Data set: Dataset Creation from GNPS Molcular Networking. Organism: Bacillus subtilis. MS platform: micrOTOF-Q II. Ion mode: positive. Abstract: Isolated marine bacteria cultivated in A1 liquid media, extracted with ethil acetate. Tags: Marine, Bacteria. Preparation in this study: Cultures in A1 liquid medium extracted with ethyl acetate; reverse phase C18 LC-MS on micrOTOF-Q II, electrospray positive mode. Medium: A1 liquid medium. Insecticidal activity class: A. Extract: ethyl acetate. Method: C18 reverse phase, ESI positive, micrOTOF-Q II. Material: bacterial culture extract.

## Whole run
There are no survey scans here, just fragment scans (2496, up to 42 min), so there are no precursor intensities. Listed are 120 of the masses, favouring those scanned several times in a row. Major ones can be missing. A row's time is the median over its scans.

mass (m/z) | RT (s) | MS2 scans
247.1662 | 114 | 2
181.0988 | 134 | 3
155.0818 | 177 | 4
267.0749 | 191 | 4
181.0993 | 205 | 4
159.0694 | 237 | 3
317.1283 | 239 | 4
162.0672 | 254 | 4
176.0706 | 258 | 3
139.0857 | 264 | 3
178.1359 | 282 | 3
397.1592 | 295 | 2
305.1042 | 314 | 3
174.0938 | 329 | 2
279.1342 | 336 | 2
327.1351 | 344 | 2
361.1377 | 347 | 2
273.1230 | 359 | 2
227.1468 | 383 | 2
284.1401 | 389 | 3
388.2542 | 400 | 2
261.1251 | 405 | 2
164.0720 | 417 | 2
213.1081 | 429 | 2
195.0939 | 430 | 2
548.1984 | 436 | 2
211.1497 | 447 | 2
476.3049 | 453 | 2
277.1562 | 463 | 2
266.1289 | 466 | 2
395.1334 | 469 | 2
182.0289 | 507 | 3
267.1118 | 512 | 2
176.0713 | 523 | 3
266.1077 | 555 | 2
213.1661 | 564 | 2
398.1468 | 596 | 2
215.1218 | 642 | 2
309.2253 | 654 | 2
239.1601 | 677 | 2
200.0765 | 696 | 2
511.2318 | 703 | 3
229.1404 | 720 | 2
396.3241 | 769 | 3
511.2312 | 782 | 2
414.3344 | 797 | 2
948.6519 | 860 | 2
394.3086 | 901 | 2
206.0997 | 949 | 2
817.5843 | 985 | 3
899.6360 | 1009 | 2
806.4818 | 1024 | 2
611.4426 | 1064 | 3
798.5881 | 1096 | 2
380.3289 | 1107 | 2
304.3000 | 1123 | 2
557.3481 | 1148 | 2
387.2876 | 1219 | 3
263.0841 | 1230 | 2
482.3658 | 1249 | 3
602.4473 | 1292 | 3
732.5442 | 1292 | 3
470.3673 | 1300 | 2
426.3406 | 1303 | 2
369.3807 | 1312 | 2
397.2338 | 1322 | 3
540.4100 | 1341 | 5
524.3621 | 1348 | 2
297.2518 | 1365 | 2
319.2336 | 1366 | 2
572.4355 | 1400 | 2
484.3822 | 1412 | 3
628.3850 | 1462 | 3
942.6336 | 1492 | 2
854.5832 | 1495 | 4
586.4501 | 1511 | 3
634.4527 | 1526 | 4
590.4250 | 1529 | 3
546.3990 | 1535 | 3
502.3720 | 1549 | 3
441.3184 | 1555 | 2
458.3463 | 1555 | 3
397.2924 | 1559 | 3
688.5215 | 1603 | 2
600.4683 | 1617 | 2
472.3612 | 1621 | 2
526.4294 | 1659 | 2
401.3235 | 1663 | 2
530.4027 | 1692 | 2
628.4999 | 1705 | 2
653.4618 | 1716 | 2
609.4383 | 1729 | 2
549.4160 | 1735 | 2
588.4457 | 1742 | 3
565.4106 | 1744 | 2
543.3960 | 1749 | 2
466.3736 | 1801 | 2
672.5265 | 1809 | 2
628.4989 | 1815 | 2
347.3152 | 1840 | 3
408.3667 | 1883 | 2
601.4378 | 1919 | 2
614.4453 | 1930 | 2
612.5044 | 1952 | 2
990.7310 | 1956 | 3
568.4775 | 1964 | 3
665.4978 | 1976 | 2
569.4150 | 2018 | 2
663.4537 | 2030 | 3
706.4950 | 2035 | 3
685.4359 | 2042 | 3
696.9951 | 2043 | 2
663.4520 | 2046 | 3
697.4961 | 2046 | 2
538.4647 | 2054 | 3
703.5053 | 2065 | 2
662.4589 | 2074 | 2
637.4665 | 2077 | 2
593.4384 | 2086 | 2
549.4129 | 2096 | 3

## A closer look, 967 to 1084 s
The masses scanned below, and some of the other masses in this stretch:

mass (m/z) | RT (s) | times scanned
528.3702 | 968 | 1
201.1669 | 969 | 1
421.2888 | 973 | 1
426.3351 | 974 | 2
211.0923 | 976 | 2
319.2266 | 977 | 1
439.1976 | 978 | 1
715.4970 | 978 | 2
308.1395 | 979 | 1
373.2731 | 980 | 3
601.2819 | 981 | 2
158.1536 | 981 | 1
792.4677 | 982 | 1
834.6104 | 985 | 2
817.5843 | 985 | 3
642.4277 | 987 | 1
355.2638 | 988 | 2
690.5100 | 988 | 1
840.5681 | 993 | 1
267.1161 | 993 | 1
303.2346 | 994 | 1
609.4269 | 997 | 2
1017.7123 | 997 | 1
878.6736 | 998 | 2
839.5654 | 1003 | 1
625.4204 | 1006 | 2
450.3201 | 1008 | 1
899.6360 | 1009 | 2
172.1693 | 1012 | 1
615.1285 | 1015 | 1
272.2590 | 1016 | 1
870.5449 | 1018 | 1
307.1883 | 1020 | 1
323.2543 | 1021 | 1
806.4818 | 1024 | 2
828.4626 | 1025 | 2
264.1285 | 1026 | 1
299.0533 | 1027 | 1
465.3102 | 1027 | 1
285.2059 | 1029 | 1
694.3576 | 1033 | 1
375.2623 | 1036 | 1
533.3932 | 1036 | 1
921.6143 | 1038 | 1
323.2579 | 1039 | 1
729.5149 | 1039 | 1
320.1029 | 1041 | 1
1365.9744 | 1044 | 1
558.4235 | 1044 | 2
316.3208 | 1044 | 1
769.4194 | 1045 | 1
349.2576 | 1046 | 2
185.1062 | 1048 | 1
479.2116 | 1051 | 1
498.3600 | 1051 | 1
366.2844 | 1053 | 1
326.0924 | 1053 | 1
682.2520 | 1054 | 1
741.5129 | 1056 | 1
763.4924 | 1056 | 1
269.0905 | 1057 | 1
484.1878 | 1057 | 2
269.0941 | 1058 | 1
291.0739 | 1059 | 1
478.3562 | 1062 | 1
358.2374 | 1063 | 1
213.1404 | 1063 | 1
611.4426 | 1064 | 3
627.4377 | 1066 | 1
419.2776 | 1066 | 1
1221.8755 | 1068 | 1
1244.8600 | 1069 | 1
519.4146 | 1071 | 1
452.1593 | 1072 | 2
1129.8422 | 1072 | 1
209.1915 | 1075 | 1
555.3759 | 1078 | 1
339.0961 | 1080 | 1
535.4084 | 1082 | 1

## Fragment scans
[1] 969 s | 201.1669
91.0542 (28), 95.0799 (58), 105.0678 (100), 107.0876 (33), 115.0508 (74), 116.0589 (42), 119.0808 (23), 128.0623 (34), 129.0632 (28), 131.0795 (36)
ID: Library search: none. No confident formula.

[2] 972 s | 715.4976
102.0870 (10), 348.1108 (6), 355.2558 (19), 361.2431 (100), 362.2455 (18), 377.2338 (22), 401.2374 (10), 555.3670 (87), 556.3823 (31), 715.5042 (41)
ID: Tentatively CCCCCCCCCC(=O)N(O)CCCCCNC(=O)CCC(=O)N(O)CCCCCNC(=O)CCC(=O)N(O)CCCCCNC(C)=O or a related isomer (C35H66N6O9, [M+H]+). Class: Fatty Acyls.
Possible structures for C35H66N6O9 [M+H]+ (probability):
- 0.40 CCCCCCCCCC(=O)N(O)CCCCCNC(=O)CCC(=O)N(O)CCCCCNC(=O)CCC(=O)N(O)CCCCCNC(C)=O
- 0.60 none of these
Assigned peaks:
- m/z 556.3823 C30H54NO8+

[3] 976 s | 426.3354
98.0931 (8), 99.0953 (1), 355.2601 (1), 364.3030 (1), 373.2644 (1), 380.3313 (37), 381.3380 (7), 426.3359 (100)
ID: Tentative composition C28H44NO2+.
Assigned peaks:
- m/z 380.3313 C27H42N+ loss of CH2O2
- m/z 426.3359 precursor

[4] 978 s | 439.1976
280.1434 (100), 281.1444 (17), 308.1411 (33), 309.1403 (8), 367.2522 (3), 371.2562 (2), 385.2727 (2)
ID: C23H27N4O5+; most likely C23H26N4O5 as [M+H]+. No structure assigned. Class: Carboxylic acids and derivatives.
Assigned peaks:
- m/z 280.1434 C17H18N3O+
- m/z 308.1411 C18H18N3O2+

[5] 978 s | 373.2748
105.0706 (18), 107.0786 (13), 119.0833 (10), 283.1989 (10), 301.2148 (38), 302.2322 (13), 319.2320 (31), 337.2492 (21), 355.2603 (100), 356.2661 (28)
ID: Composition C24H37O3+; not identified further.
Assigned peaks:
- m/z 105.0706 C8H9+
- m/z 119.0833 C9H11+
- m/z 301.2148 C20H29O2+ loss of C4H8O
- m/z 337.2492 C24H33O+ loss of 2 H2O
- m/z 355.2603 C24H35O2+ loss of H2O

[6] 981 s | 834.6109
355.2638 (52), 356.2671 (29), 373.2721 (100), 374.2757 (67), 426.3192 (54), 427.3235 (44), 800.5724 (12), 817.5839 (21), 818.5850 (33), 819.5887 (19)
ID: Composition C48H84NO10+; not identified further. Class: Steroids and steroid derivatives.
Assigned peaks:
- m/z 355.2638 C24H35O2+
- m/z 373.2721 C24H37O3+
- m/z 426.3192 C24H44NO5+
- m/z 817.5839 C48H81O10+ loss of NH3

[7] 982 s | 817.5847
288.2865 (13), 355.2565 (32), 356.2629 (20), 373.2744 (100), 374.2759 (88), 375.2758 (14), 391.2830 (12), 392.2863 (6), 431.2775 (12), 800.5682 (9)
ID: Composition C48H81O10+; not identified further. Class: Steroids and steroid derivatives.
Assigned peaks:
- m/z 373.2744 C24H37O3+
- m/z 375.2758 C20H39O6+
- m/z 391.2830 C24H39O4+
- m/z 431.2775 C26H39O5+

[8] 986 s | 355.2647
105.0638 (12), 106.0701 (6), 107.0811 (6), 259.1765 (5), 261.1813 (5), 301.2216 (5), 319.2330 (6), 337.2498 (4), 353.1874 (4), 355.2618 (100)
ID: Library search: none. No confident formula. Precursor loses H2O to 337.2498. By mass alone: 105.0638 C3H9N2O2+.

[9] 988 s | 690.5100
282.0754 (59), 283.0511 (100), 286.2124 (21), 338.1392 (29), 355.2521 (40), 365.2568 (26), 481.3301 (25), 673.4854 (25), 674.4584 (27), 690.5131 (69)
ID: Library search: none. No confident formula. Precursor loses NH3 to 673.4854.

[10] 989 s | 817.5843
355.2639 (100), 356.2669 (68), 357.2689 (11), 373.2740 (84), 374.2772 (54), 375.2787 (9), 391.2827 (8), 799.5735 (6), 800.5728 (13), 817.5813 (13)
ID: Composition C48H81O10+; not identified further. Class: Steroids and steroid derivatives.
Assigned peaks:
- m/z 355.2639 C24H35O2+
- m/z 373.2740 C24H37O3+
- m/z 391.2827 C24H39O4+
- m/z 799.5735 C48H79O9+ loss of H2O
- m/z 817.5813 precursor

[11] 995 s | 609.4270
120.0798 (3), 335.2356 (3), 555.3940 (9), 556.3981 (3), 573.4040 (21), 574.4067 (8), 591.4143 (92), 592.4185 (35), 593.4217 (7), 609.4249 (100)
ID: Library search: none. Candidate ion formulas, none certain: C37H57N2O5+ 0.38. Precursor loses H2O to 591.4143, 2 H2O to 573.4040.

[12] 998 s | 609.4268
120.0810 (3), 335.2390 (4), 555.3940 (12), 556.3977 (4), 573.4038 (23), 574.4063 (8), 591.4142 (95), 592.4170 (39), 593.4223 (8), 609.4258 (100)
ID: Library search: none. Candidate ion formulas, none certain: C37H57N2O5+ 0.36. Precursor loses H2O to 591.4142, 2 H2O to 573.4038, 3 H2O to 555.3940.

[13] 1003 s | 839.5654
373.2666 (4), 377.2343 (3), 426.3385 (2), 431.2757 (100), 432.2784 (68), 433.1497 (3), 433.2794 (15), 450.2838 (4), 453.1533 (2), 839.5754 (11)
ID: Composition C48H80NaO10+; not identified further. Class: Steroids and steroid derivatives.

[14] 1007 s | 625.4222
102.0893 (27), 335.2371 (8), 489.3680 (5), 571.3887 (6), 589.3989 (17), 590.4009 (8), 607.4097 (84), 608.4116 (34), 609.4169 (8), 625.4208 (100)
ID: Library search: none. Candidate ion formulas, none certain: C37H57N2O6+ 0.39. Precursor loses H2O to 607.4097, 2 H2O to 589.3989.

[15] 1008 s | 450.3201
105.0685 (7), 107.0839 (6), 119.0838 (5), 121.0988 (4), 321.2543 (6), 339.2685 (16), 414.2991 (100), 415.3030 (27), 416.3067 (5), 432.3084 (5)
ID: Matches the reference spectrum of glycodeoxycholic acid. Formula C26H43NO5, ion [M+H]+, structure CC(CCC(=O)NCC(=O)O)C1CCC2C3CCC4CC(O)CCC4(C)C3CC(O)C12C. Alternative with the same formula: Glycohyodeoxycholic acid (CC(CCC(=O)NCC(=O)O)C1CCC2C3CC(O)C4CC(O)CCC4(C)C3CCC12C). (Lipids and lipid-like molecules / Steroids and steroid derivatives).
Assigned peaks:
- m/z 321.2543 C24H33+
- m/z 339.2685 C24H35O+
- m/z 414.2991 C26H40NO3+ loss of 2 H2O
- m/z 432.3084 C26H42NO4+ loss of H2O

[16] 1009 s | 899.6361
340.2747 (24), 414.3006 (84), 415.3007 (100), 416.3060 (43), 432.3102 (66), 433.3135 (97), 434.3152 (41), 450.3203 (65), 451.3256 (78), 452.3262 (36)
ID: Elutes with scan 15, and the two masses fit one molecule, C26H43NO5, as [M+H]+ there and [2M+H]+ here. So this ion is probably C52H87N2O10+.
Assigned peaks:
- m/z 414.3006 C26H40NO3+
- m/z 432.3102 C26H42NO4+
- m/z 433.3135 C23H45O7+
- m/z 450.3203 C26H44NO5+

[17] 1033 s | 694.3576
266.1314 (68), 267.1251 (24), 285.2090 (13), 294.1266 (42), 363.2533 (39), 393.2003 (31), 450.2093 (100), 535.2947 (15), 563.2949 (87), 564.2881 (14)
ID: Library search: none. Candidate ion formulas, none certain: C39H52NO10+ 0.12.

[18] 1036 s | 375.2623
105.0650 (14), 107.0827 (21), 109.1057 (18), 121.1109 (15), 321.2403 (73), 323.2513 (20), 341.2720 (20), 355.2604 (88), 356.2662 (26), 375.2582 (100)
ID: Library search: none. No confident formula. Precursor loses H2S to 341.2720.

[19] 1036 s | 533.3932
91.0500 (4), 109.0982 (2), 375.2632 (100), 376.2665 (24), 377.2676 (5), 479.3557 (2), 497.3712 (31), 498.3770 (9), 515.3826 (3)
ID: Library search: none. Candidate ion formulas, none certain: C31H53N2O5+ 0.42. Precursor loses 2 H2O to 497.3712.

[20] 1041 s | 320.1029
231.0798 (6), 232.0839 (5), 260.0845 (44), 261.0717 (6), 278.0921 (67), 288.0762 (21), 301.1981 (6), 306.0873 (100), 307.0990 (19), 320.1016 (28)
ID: Tentative composition C18H14N3O3+.
Assigned peaks:
- m/z 231.0798 C17H11O+ loss of CH3N3O2
- m/z 232.0839 C15H10N3+ loss of C3H4O3
- m/z 278.0921 C16H12N3O2+ loss of C2H2O
- m/z 288.0762 C17H10N3O2+ loss of CH4O
- m/z 306.0873 C17H12N3O3+ loss of CH2
- m/z 320.1016 precursor

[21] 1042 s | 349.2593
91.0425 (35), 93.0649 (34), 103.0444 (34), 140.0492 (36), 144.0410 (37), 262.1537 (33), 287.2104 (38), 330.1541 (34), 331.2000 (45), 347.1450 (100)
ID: Tentative composition C18H37O6+. A better scan would help confirm this. Much of the strong signal is not assigned to this ion.

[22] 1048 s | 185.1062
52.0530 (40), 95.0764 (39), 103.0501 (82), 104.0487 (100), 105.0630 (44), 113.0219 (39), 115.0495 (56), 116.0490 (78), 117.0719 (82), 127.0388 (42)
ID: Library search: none. No confident formula.

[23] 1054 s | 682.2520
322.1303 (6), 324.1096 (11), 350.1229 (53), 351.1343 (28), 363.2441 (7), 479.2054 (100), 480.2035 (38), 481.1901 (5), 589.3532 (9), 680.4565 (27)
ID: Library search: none. Candidate ion formulas, none certain: C35H40NO13+ 0.18; C28H44NO18+ 0.11.

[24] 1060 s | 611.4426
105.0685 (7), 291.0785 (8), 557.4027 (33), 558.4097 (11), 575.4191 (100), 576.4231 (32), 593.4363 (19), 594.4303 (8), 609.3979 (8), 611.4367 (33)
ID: C37H59N2O5+; most likely C37H58N2O5 as [M+H]+. No structure assigned.
Possible structures for C37H58N2O5 [M+H]+ (probability):
- 0.15 CC(CCC(=O)NCCCCCNC(=O)Cc1ccccc1)C1CCC2C3C(O)CC4CC(O)CCC4(C)C3CC(O)C12C (in silico)
- 0.05 Cc1ccc(C(=O)NCCCCCNC(=O)CCC(C)C2CCC3C4C(O)CC5CC(O)CCC5(C)C4CC(O)C23C)cc1 (in silico)
- 0.80 none of these
Assigned peaks:
- m/z 105.0685 C8H9+
- m/z 557.4027 C37H53N2O2+ loss of 3 H2O
- m/z 558.4097 C34H56NO5+ loss of C3H3N
- m/z 575.4191 C37H55N2O3+ loss of 2 H2O
- m/z 611.4367 precursor

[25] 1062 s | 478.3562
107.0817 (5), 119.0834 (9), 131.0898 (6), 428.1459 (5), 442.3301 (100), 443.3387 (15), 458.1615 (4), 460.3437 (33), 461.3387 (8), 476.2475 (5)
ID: Tentative composition C28H48NO5+.
Assigned peaks:
- m/z 119.0834 C9H11+
- m/z 442.3301 C28H44NO3+ loss of 2 H2O
- m/z 460.3437 C28H46NO4+ loss of H2O

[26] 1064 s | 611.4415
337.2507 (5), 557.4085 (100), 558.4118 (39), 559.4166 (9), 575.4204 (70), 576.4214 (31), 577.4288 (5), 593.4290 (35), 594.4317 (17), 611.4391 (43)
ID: C37H59N2O5+; most likely C37H58N2O5 as [M+H]+. No structure assigned. Class: Steroids and steroid derivatives.
Possible structures for C37H58N2O5 [M+H]+ (probability):
- 0.15 CC(CCC(=O)NCCCCCNC(=O)Cc1ccccc1)C1CCC2C3C(O)CC4CC(O)CCC4(C)C3CC(O)C12C (in silico)
- 0.05 Cc1ccc(C(=O)NCCCCCNC(=O)CCC(C)C2CCC3C4C(O)CC5CC(O)CCC5(C)C4CC(O)C23C)cc1 (in silico)
- 0.80 none of these
Assigned peaks:
- m/z 557.4085 C37H53N2O2+ loss of 3 H2O
- m/z 575.4204 C37H55N2O3+ loss of 2 H2O
- m/z 593.4290 C37H57N2O4+ loss of H2O
- m/z 611.4391 precursor

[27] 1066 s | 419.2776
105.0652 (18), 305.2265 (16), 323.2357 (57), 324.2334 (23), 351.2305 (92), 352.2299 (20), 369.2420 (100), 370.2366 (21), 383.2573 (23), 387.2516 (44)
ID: C25H39O5+; most likely C25H38O5 as [M+H]+. No structure assigned. Class: Steroids and steroid derivatives.
Possible structures for C25H38O5 [M+H]+ (probability):
- 0.10 COC(=O)CCC(C)C1CCC2C3C(=O)CC4CC(O)CCC4(C)C3CC(=O)C12C (in silico)
- 0.05 COC(=O)CCC(C)C1CCC2C3CCC4CC(O)CCC4(C)C34OC4C(=O)C12C
- 0.85 none of these
Assigned peaks:
- m/z 305.2265 C23H29+
- m/z 323.2357 C23H31O+
- m/z 351.2305 C24H31O2+
- m/z 369.2420 C24H33O3+
- m/z 383.2573 C25H35O3+ loss of 2 H2O
- m/z 387.2516 C24H35O4+ loss of CH4O

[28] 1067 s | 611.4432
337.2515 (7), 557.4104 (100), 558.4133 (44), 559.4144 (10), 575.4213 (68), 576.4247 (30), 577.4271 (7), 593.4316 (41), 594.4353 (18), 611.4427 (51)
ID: C37H59N2O5+; most likely C37H58N2O5 as [M+H]+. No structure assigned. Class: Steroids and steroid derivatives.
Possible structures for C37H58N2O5 [M+H]+ (probability):
- 0.15 CC(CCC(=O)NCCCCCNC(=O)Cc1ccccc1)C1CCC2C3C(O)CC4CC(O)CCC4(C)C3CC(O)C12C (in silico)
- 0.05 Cc1ccc(C(=O)NCCCCCNC(=O)CCC(C)C2CCC3C4C(O)CC5CC(O)CCC5(C)C4CC(O)C23C)cc1 (in silico)
- 0.80 none of these
Assigned peaks:
- m/z 337.2515 C24H33O+
- m/z 557.4104 C37H53N2O2+ loss of 3 H2O
- m/z 575.4213 C37H55N2O3+ loss of 2 H2O
- m/z 593.4316 C37H57N2O4+ loss of H2O
- m/z 611.4427 precursor

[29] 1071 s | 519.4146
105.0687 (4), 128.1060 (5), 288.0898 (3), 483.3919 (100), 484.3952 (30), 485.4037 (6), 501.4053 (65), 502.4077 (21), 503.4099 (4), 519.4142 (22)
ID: C31H55N2O4+; most likely C31H54N2O4 as [M+H]+. No structure assigned. Class: Steroids and steroid derivatives.
Possible structures for C31H54N2O4 [M+H]+ (probability):
- 0.16 CC(=O)NCCCCCNC(=O)CCC(C)C1CCC2C3CCC4CC(O)CCC4(C)C3CC(O)C12C (in silico)
- 0.84 none of these
Assigned peaks:
- m/z 105.0687 C8H9+
- m/z 128.1060 C7H14NO+
- m/z 483.3919 C31H51N2O2+ loss of 2 H2O
- m/z 501.4053 C31H53N2O3+ loss of H2O
- m/z 519.4142 precursor

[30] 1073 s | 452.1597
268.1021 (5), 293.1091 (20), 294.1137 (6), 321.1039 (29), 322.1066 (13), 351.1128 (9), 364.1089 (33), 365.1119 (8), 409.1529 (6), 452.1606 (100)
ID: C27H22N3O4+; most likely C27H21N3O4 as [M+H]+. No structure assigned. Class: Indoles and derivatives.
Assigned peaks:
- m/z 293.1091 C21H13N2+
- m/z 321.1039 C22H13N2O+
- m/z 351.1128 C23H15N2O2+
- m/z 364.1089 C23H14N3O2+ loss of C4H8O2
- m/z 409.1529 C26H21N2O3+ loss of HNCO
- m/z 452.1606 precursor

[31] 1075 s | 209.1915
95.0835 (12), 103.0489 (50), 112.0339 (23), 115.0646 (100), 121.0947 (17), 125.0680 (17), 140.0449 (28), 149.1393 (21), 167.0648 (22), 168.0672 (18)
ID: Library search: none. No confident formula.

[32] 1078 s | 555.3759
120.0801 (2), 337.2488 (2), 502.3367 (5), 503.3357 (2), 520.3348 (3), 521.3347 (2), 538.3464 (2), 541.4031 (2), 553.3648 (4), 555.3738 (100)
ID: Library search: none. Candidate ion formulas, none certain: C33H51N2O5+ 0.09. Precursor loses NH3 to 538.3464, H2O + NH3 to 520.3348.

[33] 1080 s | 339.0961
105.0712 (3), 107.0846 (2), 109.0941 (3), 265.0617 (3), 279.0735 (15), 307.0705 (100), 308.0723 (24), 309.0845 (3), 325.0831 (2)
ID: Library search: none. No confident formula. Precursor loses CH4O to 307.0705, C2H4O2 to 279.0735.

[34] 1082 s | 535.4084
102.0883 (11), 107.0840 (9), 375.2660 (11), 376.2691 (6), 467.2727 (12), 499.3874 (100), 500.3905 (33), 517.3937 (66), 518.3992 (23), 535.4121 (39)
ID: C31H55N2O5+; most likely C31H54N2O5 as [M+H]+. No structure assigned. Class: Steroids and steroid derivatives.
Possible structures for C31H54N2O5 [M+H]+ (probability):
- 0.06 CC(=O)N(O)CCCCCNC(=O)CCC(C)C1CCC2C3C(O)CC4CC(O)CCC4(C)C3CCC12C (in silico)
- 0.05 CC(=O)N(O)CCCCCNC(=O)CCC(C)C1CCC2C3CCC4CC(O)CCC4(C)C3CC(O)C12C (in silico)
- 0.89 none of these
Assigned peaks:
- m/z 107.0840 C8H11+
- m/z 375.2660 C22H35N2O3+
- m/z 499.3874 C31H51N2O3+ loss of 2 H2O
- m/z 517.3937 C31H53N2O4+ loss of H2O
- m/z 535.4121 precursor

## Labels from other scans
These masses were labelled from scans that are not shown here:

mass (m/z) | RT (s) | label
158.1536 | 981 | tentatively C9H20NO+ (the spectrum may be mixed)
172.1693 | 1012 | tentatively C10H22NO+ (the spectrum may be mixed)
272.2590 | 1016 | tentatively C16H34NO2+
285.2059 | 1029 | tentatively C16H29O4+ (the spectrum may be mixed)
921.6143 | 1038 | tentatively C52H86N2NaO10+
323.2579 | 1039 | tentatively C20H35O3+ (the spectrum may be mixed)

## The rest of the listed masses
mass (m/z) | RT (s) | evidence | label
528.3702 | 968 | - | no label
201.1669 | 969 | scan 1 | no label
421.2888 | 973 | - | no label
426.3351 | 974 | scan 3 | tentatively C28H44NO2+
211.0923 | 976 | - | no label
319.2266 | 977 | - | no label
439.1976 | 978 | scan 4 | probably C23H26N4O5 [M+H]+
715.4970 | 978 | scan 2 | tentatively CCCCCCCCCC(=O)N(O)CCCCCNC(=O)CCC(=O)N(O)CCCCCNC(=O)CCC(=O)N(O)CCCCCNC(C)=O or an isomer, C35H66N6O9 [M+H]+
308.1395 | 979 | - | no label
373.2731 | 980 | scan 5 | C24H37O3+
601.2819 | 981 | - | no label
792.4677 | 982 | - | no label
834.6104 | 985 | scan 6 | C48H84NO10+
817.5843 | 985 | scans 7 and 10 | C48H81O10+
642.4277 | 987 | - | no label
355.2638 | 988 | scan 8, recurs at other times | no label (perhaps background, or a peak's tail)
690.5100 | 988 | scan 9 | no label
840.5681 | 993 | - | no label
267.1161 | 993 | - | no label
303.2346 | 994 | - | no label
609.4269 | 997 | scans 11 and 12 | no label
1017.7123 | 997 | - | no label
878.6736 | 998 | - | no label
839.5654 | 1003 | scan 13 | C48H80NaO10+
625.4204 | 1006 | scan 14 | no label
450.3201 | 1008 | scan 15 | putatively glycodeoxycholic acid or an isomer, C26H43NO5 [M+H]+
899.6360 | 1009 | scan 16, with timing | probably [2M+H]+ of the molecule that gives 450.3201 (putatively glycodeoxycholic acid or an isomer)
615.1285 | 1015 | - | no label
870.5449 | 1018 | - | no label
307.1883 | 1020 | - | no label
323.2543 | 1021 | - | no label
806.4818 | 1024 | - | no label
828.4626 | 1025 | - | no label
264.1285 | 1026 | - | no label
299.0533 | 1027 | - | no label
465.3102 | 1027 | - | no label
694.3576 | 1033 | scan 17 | no label
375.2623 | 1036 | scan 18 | no label
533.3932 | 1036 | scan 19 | no label
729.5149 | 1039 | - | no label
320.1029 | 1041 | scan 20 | tentatively C18H14N3O3+
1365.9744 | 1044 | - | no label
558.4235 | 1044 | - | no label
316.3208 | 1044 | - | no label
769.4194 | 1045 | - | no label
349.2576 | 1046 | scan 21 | tentatively C18H37O6+ (the spectrum may be mixed)
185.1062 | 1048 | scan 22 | no label
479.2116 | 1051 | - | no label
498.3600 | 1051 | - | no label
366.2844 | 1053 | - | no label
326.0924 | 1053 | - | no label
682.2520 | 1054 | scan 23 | no label
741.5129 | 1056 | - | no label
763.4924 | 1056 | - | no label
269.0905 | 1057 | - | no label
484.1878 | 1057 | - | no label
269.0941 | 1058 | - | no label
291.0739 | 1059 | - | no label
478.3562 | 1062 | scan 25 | tentatively C28H48NO5+
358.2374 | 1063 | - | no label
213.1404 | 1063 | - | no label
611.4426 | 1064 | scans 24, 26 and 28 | probably C37H58N2O5 [M+H]+
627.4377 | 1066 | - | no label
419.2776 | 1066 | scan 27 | probably C25H38O5 [M+H]+
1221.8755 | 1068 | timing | probably [2M+H]+ of the molecule that gives 611.4426 (C37H58N2O5)
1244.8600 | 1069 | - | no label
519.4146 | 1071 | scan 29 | probably C31H54N2O4 [M+H]+
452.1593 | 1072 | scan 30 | probably C27H21N3O4 [M+H]+
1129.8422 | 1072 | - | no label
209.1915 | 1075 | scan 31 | no label
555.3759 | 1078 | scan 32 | no label
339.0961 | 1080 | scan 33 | no label
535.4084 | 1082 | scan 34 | probably C31H54N2O5 [M+H]+

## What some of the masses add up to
- At 1008 s, 2 masses probably come from one molecule, putatively glycodeoxycholic acid or an isomer (C26H43NO5): 450.3201 [M+H]+ and 899.6360 [2M+H]+.
- At 1064 s, 2 masses probably come from one molecule, C37H58N2O5: 611.4426 [M+H]+ and 1221.8755 [2M+H]+.